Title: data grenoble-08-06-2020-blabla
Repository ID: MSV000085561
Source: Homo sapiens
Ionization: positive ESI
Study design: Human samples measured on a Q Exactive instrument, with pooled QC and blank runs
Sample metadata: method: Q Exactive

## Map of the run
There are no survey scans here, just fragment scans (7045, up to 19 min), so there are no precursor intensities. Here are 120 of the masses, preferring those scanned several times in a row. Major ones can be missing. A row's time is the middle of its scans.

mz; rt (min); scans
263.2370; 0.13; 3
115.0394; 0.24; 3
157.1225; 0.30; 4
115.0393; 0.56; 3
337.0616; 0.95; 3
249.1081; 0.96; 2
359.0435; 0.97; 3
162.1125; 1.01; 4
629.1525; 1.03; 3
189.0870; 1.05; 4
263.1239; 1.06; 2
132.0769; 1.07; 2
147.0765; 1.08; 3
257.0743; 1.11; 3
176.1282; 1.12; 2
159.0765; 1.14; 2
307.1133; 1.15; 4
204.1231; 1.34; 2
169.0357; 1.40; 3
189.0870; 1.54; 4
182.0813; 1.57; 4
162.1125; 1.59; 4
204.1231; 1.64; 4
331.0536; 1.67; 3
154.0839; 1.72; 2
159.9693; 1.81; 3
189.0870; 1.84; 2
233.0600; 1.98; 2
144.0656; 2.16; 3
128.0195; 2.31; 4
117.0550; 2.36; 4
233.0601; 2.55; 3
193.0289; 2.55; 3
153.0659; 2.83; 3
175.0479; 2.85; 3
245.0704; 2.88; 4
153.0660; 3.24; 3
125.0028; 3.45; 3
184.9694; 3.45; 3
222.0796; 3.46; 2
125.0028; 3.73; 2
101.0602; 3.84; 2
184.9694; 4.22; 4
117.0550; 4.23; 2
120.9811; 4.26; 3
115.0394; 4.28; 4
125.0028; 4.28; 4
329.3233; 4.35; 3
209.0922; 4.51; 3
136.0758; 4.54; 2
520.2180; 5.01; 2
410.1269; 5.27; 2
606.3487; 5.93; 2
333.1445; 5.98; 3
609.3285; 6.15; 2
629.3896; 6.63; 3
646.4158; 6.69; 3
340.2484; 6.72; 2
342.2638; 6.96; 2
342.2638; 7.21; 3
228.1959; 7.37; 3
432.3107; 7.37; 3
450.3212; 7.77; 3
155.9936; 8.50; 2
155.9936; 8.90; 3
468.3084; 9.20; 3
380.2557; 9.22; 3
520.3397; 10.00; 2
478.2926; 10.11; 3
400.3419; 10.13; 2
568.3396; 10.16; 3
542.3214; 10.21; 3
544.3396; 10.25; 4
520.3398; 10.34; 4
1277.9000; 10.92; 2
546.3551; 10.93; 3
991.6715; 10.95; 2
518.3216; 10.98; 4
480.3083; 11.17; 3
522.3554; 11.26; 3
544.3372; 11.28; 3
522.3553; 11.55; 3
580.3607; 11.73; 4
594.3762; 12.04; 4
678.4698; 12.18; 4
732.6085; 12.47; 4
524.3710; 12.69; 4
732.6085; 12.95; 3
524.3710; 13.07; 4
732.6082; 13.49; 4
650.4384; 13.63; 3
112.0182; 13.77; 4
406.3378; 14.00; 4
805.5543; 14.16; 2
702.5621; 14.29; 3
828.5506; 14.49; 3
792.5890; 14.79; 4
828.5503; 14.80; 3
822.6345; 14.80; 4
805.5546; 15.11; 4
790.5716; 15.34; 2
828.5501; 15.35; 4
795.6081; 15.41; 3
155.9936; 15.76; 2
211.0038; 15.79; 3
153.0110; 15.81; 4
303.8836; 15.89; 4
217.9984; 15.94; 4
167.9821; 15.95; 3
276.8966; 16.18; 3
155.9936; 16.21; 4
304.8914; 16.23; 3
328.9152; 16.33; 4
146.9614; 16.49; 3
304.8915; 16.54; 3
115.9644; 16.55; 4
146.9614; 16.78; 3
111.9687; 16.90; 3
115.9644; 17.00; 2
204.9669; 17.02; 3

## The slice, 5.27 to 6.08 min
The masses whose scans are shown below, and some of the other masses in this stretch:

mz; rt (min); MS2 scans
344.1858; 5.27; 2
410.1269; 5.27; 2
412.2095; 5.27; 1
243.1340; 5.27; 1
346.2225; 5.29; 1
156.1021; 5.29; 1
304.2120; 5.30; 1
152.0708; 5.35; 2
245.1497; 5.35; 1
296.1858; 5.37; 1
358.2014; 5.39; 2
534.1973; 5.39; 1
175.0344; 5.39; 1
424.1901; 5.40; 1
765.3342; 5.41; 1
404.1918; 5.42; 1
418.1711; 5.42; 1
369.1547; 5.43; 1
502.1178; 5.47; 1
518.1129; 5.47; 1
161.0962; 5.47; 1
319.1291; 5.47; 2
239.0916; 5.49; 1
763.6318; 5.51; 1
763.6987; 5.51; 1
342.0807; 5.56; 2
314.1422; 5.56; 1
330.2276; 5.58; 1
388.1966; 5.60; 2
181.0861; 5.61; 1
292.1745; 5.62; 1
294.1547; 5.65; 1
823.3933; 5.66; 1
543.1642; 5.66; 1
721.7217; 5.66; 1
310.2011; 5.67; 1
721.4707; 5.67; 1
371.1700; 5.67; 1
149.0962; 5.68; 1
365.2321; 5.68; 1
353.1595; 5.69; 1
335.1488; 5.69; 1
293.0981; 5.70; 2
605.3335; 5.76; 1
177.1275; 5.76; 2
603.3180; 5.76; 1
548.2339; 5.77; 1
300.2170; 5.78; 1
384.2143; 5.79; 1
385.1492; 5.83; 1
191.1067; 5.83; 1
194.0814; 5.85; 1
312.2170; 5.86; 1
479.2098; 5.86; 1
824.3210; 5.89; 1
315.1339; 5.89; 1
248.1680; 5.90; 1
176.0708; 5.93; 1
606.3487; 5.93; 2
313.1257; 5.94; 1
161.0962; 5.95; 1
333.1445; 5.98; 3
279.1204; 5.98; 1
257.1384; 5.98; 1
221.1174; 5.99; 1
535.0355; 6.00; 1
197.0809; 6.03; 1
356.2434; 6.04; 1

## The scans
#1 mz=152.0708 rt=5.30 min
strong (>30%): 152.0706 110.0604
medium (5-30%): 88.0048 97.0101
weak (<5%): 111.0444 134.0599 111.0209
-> Likely Acetaminophen, CC(=O)Nc1ccc(O)cc1 (C8H9NO2, [M+H]+). Confidence 0.88. Likely class: Phenols.
Candidates for C8H9NO2 [M+H]+, with the chance of each:
  Acetaminophen, CC(=O)Nc1ccc(O)cc1 88%
  other 12%
Annotated peaks:
  152.0706 precursor
  134.0599 C8H8NO+ (H2O lost)
  111.0444 C6H7O2+ (C2H3N lost)
  110.0604 C6H8NO+ (C2H2O lost)

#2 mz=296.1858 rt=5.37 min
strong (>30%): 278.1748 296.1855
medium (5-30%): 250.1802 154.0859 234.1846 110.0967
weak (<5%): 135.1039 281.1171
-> Composition C16H26NO4+; not identified further.

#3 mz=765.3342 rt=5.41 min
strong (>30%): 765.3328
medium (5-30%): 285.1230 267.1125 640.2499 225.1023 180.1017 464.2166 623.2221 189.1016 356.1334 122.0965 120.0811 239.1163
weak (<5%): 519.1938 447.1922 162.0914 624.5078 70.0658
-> Small ions: 122.0965 C8H12N+, 120.0811 C8H10N+, 70.0658 C4H8N+. Commonly read as 120.0811 (phenylalanine immonium), though other structures fit. Formula: undetermined. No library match.

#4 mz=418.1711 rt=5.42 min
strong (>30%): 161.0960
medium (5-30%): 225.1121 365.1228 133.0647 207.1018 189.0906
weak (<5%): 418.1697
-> C18H28NO10+; most likely C18H24O10 as [M+NH4]+. No structure assigned. Confidence 0.87.
Annotated peaks:
  418.1697 precursor
  225.1121 C12H17O4+
  207.1018 C12H15O3+
  161.0960 C11H13O+
  133.0647 C9H9O+

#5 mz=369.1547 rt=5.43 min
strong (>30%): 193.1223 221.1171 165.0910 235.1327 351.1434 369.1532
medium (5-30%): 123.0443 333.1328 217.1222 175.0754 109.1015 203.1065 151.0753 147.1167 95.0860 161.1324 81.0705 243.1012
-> Best ion formula, uncertain: C18H25O8+. Confidence 0.53.
Annotated peaks:
  369.1532 precursor
  221.1171 C13H17O3+
  217.1222 C14H17O2+
  203.1065 C13H15O2+
  193.1223 C12H17O2+
  175.0754 C11H11O2+
  165.0910 C10H13O2+
  161.1324 C12H17+
  151.0753 C9H11O2+
  147.1167 C11H15+
  123.0443 C7H7O2+
  109.1015 C8H13+
  95.0860 C7H11+
  81.0705 C6H9+

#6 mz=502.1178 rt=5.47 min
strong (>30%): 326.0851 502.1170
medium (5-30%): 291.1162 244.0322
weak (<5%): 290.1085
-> [M+H]+ of C24H21ClFN3O6; best candidate, uncertain: Cc1n2c(c[n+]1C1OC(C(=O)[O-])C(O)C(O)C1O)CN=C(c1ccccc1F)c1cc(Cl)ccc1-2. Confidence 0.65. Likely class: Benzodiazepines.
Candidates for C24H21ClFN3O6 [M+H]+, with the chance of each:
  Cc1n2c(c[n+]1C1OC(C(=O)[O-])C(O)C(O)C1O)CN=C(c1ccccc1F)c1cc(Cl)ccc1-2 65%
  other 35%

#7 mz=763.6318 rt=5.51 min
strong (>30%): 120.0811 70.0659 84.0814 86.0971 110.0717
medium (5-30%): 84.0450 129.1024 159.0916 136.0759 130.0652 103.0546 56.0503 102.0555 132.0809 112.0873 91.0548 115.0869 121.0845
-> Small ions: 136.0759 C8H10NO+, 132.0809 C9H10N+, 130.0652 C9H8N+, 129.1024 C6H13N2O+, 120.0811 C8H10N+, 115.0869 C5H11N2O+, 112.0873 C5H10N3+, 110.0717 C5H8N3+, 103.0546 C8H7+, 102.0555 C4H8NO2+, 91.0548 C7H7+, 86.0971 C5H12N+, 84.0814 C5H10N+, 84.0450 C4H6NO+, 70.0659 C4H8N+. Commonly read as 120.0811 (phenylalanine immonium), 110.0717 (histidine immonium), 86.0971 (leucine or isoleucine immonium), though other structures fit. Formula: undetermined. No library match.

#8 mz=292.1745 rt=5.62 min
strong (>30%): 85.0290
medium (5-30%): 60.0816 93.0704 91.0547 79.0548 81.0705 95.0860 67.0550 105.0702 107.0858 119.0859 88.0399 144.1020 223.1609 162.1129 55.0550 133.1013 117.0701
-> Level 3: CAR 6:0;O2 | C13H25NO6 | [M+H]+.
Annotated peaks:
  162.1129 C7H16NO3+
  144.1020 C7H14NO2+
  133.1013 C10H13+
  119.0859 C9H11+
  117.0701 C9H9+
  107.0858 C8H11+
  105.0702 C8H9+
  95.0860 C7H11+
  93.0704 C7H9+
  91.0547 C7H7+
  88.0399 C3H6NO2+
  85.0290 C4H5O2+
  81.0705 C6H9+
  79.0548 C6H7+
  67.0550 C5H7+
  60.0816 C3H10N+
  55.0550 C4H7+

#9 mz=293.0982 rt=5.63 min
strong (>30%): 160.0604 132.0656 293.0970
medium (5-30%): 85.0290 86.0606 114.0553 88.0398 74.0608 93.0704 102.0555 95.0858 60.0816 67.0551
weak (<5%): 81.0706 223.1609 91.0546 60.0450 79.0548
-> Composition C10H17N2O8+; not identified further. Confidence 1.00. Likely class: Carboxylic acids and derivatives.
Annotated peaks:
  293.0970 precursor
  160.0604 C6H10NO4+
  132.0656 C5H10NO3+
  114.0553 C5H8NO2+
  102.0555 C4H8NO2+
  95.0858 C7H11+
  93.0704 C7H9+
  91.0546 C7H7+
  88.0398 C3H6NO2+
  86.0606 C4H8NO+
  85.0290 C4H5O2+
  81.0706 C6H9+
  79.0548 C6H7+
  74.0608 C3H8NO+
  67.0551 C5H7+
  60.0816 C3H10N+
  60.0450 C2H6NO+

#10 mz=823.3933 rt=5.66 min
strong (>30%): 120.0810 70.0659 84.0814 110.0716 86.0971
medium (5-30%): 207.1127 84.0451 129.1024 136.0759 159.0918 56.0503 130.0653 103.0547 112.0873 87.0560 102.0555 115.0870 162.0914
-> Small ions: 159.0918 C10H11N2+, 136.0759 C8H10NO+, 130.0653 C9H8N+, 129.1024 C6H13N2O+, 120.0810 C8H10N+, 115.0870 C5H11N2O+, 112.0873 C5H10N3+, 110.0716 C5H8N3+, 103.0547 C8H7+, 102.0555 C4H8NO2+, 87.0560 C3H7N2O+, 86.0971 C5H12N+, 84.0814 C5H10N+, 84.0451 C4H6NO+, 70.0659 C4H8N+. Commonly read as 159.0918 (tryptophan immonium), 136.0759 (tyrosine immonium), 120.0810 (phenylalanine immonium), though other structures fit. Formula: undetermined. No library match.

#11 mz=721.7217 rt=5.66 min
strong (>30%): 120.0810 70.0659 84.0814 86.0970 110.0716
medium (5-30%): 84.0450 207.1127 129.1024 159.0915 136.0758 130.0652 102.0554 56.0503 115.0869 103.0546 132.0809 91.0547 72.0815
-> Small ions: 136.0758 C8H10NO+, 132.0809 C9H10N+, 130.0652 C9H8N+, 129.1024 C6H13N2O+, 120.0810 C8H10N+, 115.0869 C5H11N2O+, 110.0716 C5H8N3+, 103.0546 C8H7+, 102.0554 C4H8NO2+, 91.0547 C7H7+, 86.0970 C5H12N+, 84.0814 C5H10N+, 84.0450 C4H6NO+, 72.0815 C4H10N+, 70.0659 C4H8N+. Commonly read as 136.0758 (tyrosine immonium), 130.0652 (indole methylene), 120.0810 (phenylalanine immonium), though other structures fit. Formula: undetermined. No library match.

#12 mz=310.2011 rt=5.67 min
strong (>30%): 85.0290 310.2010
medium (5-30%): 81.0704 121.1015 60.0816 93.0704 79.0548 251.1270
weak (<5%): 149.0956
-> Composition C17H28NO4+; not identified further. Confidence 1.00. Likely class: Fatty Acyls.
Annotated peaks:
  310.2010 precursor
  121.1015 C9H13+
  93.0704 C7H9+
  85.0290 C4H5O2+
  81.0704 C6H9+
  79.0548 C6H7+
  60.0816 C3H10N+

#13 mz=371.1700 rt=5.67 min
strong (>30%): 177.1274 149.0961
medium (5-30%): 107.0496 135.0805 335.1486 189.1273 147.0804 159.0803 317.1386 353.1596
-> C18H27O8+; most likely C18H26O8 as [M+H]+. No structure assigned. Confidence 0.96.
Annotated peaks:
  353.1596 C18H25O7+ (H2O lost)
  317.1386 C18H21O5+ (3 H2O lost)
  189.1273 C13H17O+
  177.1274 C12H17O+
  159.0803 C11H11O+
  149.0961 C10H13O+
  147.0804 C10H11O+
  135.0805 C9H11O+
  107.0496 C7H7O+

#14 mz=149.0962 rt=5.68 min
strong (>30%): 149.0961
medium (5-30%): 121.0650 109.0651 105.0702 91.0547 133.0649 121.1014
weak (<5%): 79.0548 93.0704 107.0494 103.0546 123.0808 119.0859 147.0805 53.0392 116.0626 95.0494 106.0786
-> Composition C10H13O+; not identified further. Confidence 1.00.
Annotated peaks:
  149.0961 precursor
  133.0649 C9H9O+ (CH4 lost)
  123.0808 C8H11O+ (C2H2 lost)
  121.1014 C9H13+ (CO lost)
  121.0650 C8H9O+ (C2H4 lost)
  119.0859 C9H11+ (CH2O lost)
  109.0651 C7H9O+ (C3H4 lost)
  107.0494 C7H7O+ (C3H6 lost)
  105.0702 C8H9+ (C2H4O lost)
  103.0546 C8H7+ (C2H6O lost)
  95.0494 C6H7O+ (C4H6 lost)
  93.0704 C7H9+ (C3H4O lost)
  91.0547 C7H7+ (C3H6O lost)
  79.0548 C6H7+ (C4H6O lost)
  53.0392 C4H5+ (C6H8O lost)

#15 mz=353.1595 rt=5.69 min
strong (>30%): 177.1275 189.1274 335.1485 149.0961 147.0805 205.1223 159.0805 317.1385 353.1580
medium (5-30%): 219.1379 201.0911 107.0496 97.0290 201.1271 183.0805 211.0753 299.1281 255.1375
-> Appears at about the same time as scan 13, and the two masses fit one molecule, C18H26O8, as [M+H]+ there and [M+H-H2O]+ here. That would make the ion C18H25O7+.
Annotated peaks:
  353.1580 precursor
  317.1385 C18H21O5+ (2 H2O lost)
  299.1281 C18H19O4+ (3 H2O lost)
  219.1379 C14H19O2+
  205.1223 C13H17O2+
  201.1271 C14H17O+
  201.0911 C13H13O2+
  189.1274 C13H17O+
  183.0805 C13H11O+
  177.1275 C12H17O+
  159.0805 C11H11O+
  149.0961 C10H13O+
  147.0805 C10H11O+
  107.0496 C7H7O+
  97.0290 C5H5O2+

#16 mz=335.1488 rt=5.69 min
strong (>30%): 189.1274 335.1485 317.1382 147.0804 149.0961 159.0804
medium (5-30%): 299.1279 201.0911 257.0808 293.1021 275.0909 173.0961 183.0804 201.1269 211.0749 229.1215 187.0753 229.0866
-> Composition C18H23O6+; not identified further. Confidence 0.93.
Annotated peaks:
  335.1485 precursor
  299.1279 C18H19O4+ (2 H2O lost)
  293.1021 C15H17O6+ (C3H6 lost)
  257.0808 C15H13O4+
  229.0866 C14H13O3+
  201.0911 C13H13O2+
  189.1274 C13H17O+
  187.0753 C12H11O2+
  183.0804 C13H11O+
  173.0961 C12H13O+
  159.0804 C11H11O+
  149.0961 C10H13O+
  147.0804 C10H11O+

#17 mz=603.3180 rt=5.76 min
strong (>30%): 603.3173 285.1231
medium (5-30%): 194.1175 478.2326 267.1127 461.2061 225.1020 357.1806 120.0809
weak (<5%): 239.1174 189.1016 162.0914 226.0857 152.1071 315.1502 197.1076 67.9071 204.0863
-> Small ions: 152.1071 C9H14NO+, 120.0809 C8H10N+. Commonly read as 120.0809 (phenylalanine immonium), though other structures fit. Formula: undetermined. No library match.

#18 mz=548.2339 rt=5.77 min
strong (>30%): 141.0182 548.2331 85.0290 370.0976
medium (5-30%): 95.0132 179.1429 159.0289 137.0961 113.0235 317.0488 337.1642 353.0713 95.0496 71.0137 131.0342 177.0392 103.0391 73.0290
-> C24H38NO13+; most likely C24H34O13 as [M+NH4]+. No structure assigned. Confidence 0.98. Likely class: Organooxygen compounds.
Annotated peaks:
  548.2331 precursor
  179.1429 C12H19O+
  177.0392 C6H9O6+
  159.0289 C6H7O5+
  141.0182 C6H5O4+
  137.0961 C9H13O+
  131.0342 C5H7O4+
  113.0235 C5H5O3+
  103.0391 C4H7O3+
  95.0496 C6H7O+
  95.0132 C5H3O2+
  85.0290 C4H5O2+
  73.0290 C3H5O2+
  71.0137 C3H3O2+

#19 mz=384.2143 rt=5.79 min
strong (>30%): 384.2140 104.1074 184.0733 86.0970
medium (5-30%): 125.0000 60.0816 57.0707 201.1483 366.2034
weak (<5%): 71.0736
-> A weak lead: LPC 8:0, C16H34NO7P, [M+H]+. Confidence 0.62.
Annotated peaks:
  384.2140 precursor
  201.1483 C11H21O3+
  184.0733 C5H15NO4P+
  125.0000 C2H6O4P+
  104.1074 C5H14NO+
  86.0970 C5H12N+
  60.0816 C3H10N+
  57.0707 C4H9+

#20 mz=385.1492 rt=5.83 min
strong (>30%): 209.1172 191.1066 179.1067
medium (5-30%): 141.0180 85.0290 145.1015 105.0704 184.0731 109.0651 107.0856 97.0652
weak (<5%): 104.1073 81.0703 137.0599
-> C18H25O9+; most likely C18H24O9 as [M+H]+. No structure assigned. Confidence 0.77.
Annotated peaks:
  209.1172 C12H17O3+
  191.1066 C12H15O2+
  179.1067 C11H15O2+
  145.1015 C11H13+
  141.0180 C6H5O4+
  137.0599 C8H9O2+
  109.0651 C7H9O+
  107.0856 C8H11+
  105.0704 C8H9+
  97.0652 C6H9O+
  85.0290 C4H5O2+
  81.0703 C6H9+

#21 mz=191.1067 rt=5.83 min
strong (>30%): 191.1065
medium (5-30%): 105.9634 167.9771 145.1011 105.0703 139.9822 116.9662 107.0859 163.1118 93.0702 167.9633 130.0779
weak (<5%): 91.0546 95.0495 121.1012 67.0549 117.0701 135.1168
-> Composition C12H15O2+; not identified further. Confidence 0.99.
Candidates for C12H14O2 [M+H]+, with the chance of each:
  Ligustilide, CCCC=C1OC(=O)C2=C1CCC=C2 11%
  other 89%
Annotated peaks:
  191.1065 precursor
  163.1118 C11H15O+ (CO lost)
  145.1011 C11H13+ (CH2O2 lost)
  135.1168 C10H15+ (C2O2 lost)
  130.0779 C10H10+•
  121.1012 C9H13+ (C3H2O2 lost)
  117.0701 C9H9+ (C3H6O2 lost)
  107.0859 C8H11+ (C4H4O2 lost)
  105.0703 C8H9+ (C4H6O2 lost)
  95.0495 C6H7O+ (C6H8O lost)
  93.0702 C7H9+ (C5H6O2 lost)
  91.0546 C7H7+
  67.0549 C5H7+

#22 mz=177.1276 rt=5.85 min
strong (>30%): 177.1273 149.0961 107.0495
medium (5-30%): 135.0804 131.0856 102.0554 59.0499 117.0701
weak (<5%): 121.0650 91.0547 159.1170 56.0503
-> Composition C12H17O+; not identified further. Confidence 1.00.
Annotated peaks:
  177.1273 precursor
  159.1170 C12H15+ (H2O lost)
  149.0961 C10H13O+ (C2H4 lost)
  135.0804 C9H11O+ (C3H6 lost)
  131.0856 C10H11+ (C2H6O lost)
  121.0650 C8H9O+ (C4H8 lost)
  117.0701 C9H9+ (C3H8O lost)
  107.0495 C7H7O+ (C5H10 lost)
  91.0547 C7H7+ (C5H10O lost)
  59.0499 C3H7O+

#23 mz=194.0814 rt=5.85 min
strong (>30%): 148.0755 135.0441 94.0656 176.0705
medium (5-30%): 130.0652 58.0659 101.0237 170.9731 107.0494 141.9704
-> [M+H]+ of C10H11NO3; best candidate, uncertain: 4-Anilino-4-oxobutanoic acid, O=C(O)CCC(=O)Nc1ccccc1. Confidence 0.57.
Candidates for C10H11NO3 [M+H]+, with the chance of each:
  4-Anilino-4-oxobutanoic acid, O=C(O)CCC(=O)Nc1ccccc1 57%
  other 43%
Annotated peaks:
  176.0705 C10H10NO2+ (H2O lost)
  148.0755 C9H10NO+ (CH2O2 lost)
  135.0441 C8H7O2+ (C2H5NO lost)
  130.0652 C9H8N+ (CH2O2 + H2O lost)
  107.0494 C7H7O+ (C3H5NO2 lost)
  101.0237 C4H5O3+ (C6H7N lost)
  94.0656 C6H8N+
  58.0659 C3H8N+

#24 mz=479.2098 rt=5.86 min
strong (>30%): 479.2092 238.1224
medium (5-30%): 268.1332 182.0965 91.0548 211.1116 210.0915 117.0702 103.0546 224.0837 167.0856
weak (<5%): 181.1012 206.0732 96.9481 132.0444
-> C28H32ClN2O3+; most likely C28H31ClN2O3 as [M+H]+. No structure assigned. Confidence 0.95. Likely class: Benzene and substituted derivatives.
Annotated peaks:
  479.2092 precursor
  268.1332 C17H18NO2+
  224.0837 C12H15ClNO+
  211.1116 C15H15O+
  210.0915 C14H12NO+
  206.0732 C12H13ClN+
  182.0965 C13H12N+
  181.1012 C14H13+
  167.0856 C13H11+
  132.0444 C8H6NO+
  117.0702 C9H9+
  103.0546 C8H7+
  91.0548 C7H7+

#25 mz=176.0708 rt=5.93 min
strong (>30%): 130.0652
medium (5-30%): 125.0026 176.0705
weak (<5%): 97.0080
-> Comes out with scan 23, and together they fit one molecule, C10H11NO3, as [M+H]+ there and [M+H-H2O]+ here. The ion is then C10H10NO2+.
Candidates for C10H9NO2 [M+H]+, with the chance of each:
  Indole-3-acetic acid, O=C(O)Cc1c[nH]c2ccccc12 50%
  other 50%
Annotated peaks:
  176.0705 precursor
  130.0652 C9H8N+ (CH2O2 lost)

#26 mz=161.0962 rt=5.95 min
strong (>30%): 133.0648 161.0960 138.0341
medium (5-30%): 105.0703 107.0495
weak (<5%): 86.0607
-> Composition C11H13O+; not identified further. Confidence 0.98.
Annotated peaks:
  161.0960 precursor
  133.0648 C9H9O+ (C2H4 lost)
  107.0495 C7H7O+ (C4H6 lost)
  105.0703 C8H9+ (C3H4O lost)

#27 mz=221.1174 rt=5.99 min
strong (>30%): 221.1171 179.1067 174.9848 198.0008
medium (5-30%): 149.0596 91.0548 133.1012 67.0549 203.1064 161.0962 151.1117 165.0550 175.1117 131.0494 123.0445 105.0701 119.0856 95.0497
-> Composition C13H17O3+; not identified further. Confidence 0.98.
Candidates for C13H16O3 [M+H]+, with the chance of each:
  CC(C)=CCOC(=O)Cc1ccc(O)cc1 7%
  1-(5-Acetyl-2-hydroxyphenyl)-3-methylbutan-1-one, CC(=O)c1ccc(O)c(C(=O)CC(C)C)c1 3%
  other 90%
Annotated peaks:
  221.1171 precursor
  203.1064 C13H15O2+ (H2O lost)
  179.1067 C11H15O2+ (C2H2O lost)
  175.1117 C12H15O+ (CH2O2 lost)
  165.0550 C9H9O3+ (C4H8 lost)
  161.0962 C11H13O+ (C2H4O2 lost)
  151.1117 C10H15O+ (C3H2O2 lost)
  149.0596 C9H9O2+ (C4H8O lost)
  133.1012 C10H13+ (C3H4O3 lost)
  131.0494 C9H7O+ (C4H10O2 lost)
  123.0445 C7H7O2+ (C6H10O lost)
  119.0856 C9H11+
  105.0701 C8H9+
  95.0497 C6H7O+
  91.0548 C7H7+
  67.0549 C5H7+

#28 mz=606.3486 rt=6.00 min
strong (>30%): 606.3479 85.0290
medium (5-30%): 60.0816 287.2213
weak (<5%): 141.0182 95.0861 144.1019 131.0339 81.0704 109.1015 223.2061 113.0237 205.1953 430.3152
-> C29H52NO12+; most likely C29H51NO12 as [M+H]+. No structure assigned. Confidence 0.85.
Candidates for C29H51NO12 [M+H]+, with the chance of each:
  C[N+](C)(C)CC(CC(=O)[O-])OC(=O)CCCCCCCCCCCCCCC(=O)OC1OC(C(=O)O)C(O)C(O)C1O (in silico) 19%
  other 81%
Annotated peaks:
  606.3479 precursor
  223.2061 C15H27O+
  205.1953 C15H25+
  144.1019 C7H14NO2+
  141.0182 C6H5O4+
  131.0339 C5H7O4+
  113.0237 C5H5O3+
  109.1015 C8H13+
  95.0861 C7H11+
  85.0290 C4H5O2+
  81.0704 C6H9+
  60.0816 C3H10N+

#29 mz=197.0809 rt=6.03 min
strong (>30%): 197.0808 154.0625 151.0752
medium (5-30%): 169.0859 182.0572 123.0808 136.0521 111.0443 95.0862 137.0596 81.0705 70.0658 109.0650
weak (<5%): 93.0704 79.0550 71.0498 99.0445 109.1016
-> Neutral losses: CO to 169.0859, CH2O2 to 151.0752, C2H4O2 to 137.0596, C2H2O3 to 123.0808. Small ions: 123.0808 C8H11O+, 111.0443 C6H7O2+, 109.1016 C8H13+, 109.0650 C7H9O+, 99.0445 C5H7O2+, 95.0862 C7H11+, 93.0704 C7H9+, 81.0705 C6H9+, 79.0550 C6H7+, 71.0498 C4H7O+. Formula: undetermined. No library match.

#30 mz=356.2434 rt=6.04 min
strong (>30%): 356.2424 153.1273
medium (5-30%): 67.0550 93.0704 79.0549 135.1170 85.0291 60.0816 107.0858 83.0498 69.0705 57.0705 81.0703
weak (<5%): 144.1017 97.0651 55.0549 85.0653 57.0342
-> C19H34NO5+; most likely C19H33NO5 as [M+H]+. No structure assigned. Confidence 0.91.
Annotated peaks:
  356.2424 precursor
  153.1273 C10H17O+
  144.1017 C7H14NO2+
  135.1170 C10H15+
  107.0858 C8H11+
  97.0651 C6H9O+
  93.0704 C7H9+
  85.0653 C5H9O+
  85.0291 C4H5O2+
  83.0498 C5H7O+
  81.0703 C6H9+
  79.0549 C6H7+
  69.0705 C5H9+
  67.0550 C5H7+
  60.0816 C3H10N+
  57.0705 C4H9+
  57.0342 C3H5O+
  55.0549 C4H7+

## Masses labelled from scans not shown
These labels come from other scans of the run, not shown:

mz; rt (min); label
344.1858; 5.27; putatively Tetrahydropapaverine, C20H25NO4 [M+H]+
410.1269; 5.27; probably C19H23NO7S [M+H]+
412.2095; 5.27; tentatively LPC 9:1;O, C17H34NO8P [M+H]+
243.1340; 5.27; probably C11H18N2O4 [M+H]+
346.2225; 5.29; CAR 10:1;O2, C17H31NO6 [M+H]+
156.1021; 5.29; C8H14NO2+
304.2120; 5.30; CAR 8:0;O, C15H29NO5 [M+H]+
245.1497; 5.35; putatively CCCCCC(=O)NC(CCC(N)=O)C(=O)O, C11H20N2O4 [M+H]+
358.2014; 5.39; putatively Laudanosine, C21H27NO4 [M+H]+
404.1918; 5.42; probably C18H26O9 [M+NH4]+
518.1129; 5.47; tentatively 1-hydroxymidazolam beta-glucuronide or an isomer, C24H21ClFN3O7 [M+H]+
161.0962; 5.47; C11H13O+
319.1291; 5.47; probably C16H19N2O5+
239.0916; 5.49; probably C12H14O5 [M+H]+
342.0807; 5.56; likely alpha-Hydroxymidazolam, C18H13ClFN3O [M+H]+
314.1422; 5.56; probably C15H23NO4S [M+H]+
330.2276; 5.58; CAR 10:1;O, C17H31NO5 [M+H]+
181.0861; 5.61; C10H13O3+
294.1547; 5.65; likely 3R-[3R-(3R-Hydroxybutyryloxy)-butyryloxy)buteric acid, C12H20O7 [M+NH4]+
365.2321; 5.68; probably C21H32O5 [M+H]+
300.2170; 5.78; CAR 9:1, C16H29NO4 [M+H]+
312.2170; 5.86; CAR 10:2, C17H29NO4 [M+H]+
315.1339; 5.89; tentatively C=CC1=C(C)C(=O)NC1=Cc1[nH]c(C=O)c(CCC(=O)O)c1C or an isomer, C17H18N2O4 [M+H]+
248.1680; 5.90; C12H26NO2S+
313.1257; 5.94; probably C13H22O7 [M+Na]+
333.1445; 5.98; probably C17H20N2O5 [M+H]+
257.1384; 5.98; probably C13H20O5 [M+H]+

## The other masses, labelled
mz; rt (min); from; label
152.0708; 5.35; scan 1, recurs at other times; likely Acetaminophen, C8H9NO2 [M+H]+ (perhaps background, or a peak's tail)
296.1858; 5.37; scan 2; probably C16H26NO4+
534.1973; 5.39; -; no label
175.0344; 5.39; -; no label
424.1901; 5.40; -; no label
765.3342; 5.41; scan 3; no label
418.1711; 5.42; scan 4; probably C18H24O10 [M+NH4]+
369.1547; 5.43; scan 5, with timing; probably [M+H-H2O]+ of the molecule that gives 404.1918 (C18H26O9)
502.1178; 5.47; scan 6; tentatively Cc1n2c(c[n+]1C1OC(C(=O)[O-])C(O)C(O)C1O)CN=C(c1ccccc1F)c1cc(Cl)ccc1-2, C24H21ClFN3O6 [M+H]+
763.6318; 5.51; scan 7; no label
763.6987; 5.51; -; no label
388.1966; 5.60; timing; probably [M+NH4]+ of the molecule that gives 371.1700 (C18H26O8)
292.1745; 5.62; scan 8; CAR 6:0;O2, C13H25NO6 [M+H]+
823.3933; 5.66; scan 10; no label
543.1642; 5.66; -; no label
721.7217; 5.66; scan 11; no label
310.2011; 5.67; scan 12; C17H28NO4+
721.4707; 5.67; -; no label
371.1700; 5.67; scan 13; probably C18H26O8 [M+H]+
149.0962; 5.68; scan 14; C10H13O+
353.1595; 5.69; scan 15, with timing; probably [M+H-H2O]+ of the molecule that gives 371.1700 (C18H26O8)
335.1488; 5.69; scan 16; C18H23O6+
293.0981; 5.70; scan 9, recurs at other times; C10H17N2O8+ (perhaps background, or a peak's tail)
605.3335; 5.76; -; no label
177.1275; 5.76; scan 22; C12H17O+
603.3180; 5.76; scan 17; no label
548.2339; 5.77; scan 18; probably C24H34O13 [M+NH4]+
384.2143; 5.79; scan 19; tentatively LPC 8:0, C16H34NO7P [M+H]+
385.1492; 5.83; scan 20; probably C18H24O9 [M+H]+
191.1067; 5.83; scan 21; C12H15O2+
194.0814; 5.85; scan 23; tentatively 4-Anilino-4-oxobutanoic acid, C10H11NO3 [M+H]+
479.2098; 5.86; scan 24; probably C28H31ClN2O3 [M+H]+
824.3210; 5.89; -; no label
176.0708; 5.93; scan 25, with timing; probably [M+H-H2O]+ of the molecule that gives 194.0814 (tentatively 4-Anilino-4-oxobutanoic acid)
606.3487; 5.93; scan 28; probably C29H51NO12 [M+H]+
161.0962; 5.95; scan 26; C11H13O+
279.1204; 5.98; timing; probably [M+Na]+ of the molecule that gives 257.1384 (C13H20O5)
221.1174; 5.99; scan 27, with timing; probably [M+H-2H2O]+ of the molecule that gives 257.1384 (C13H20O5)
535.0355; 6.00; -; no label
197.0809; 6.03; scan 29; no label
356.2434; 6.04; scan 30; probably C19H33NO5 [M+H]+

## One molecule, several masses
- At 5.42 min, 2 masses probably come from one molecule, C18H26O9: 404.1918 [M+NH4]+ and 369.1547 [M+H-H2O]+.
- At 5.67 min, 3 masses probably come from one molecule, C18H26O8: 371.1700 [M+H]+, 388.1966 [M+NH4]+ and 353.1595 [M+H-H2O]+.
- At 5.85 min, 2 masses probably come from one molecule, tentatively 4-Anilino-4-oxobutanoic acid (C10H11NO3): 194.0814 [M+H]+ and 176.0708 [M+H-H2O]+.
- At 5.98 min, 3 masses probably come from one molecule, C13H20O5: 257.1384 [M+H]+, 279.1204 [M+Na]+ and 221.1174 [M+H-2H2O]+.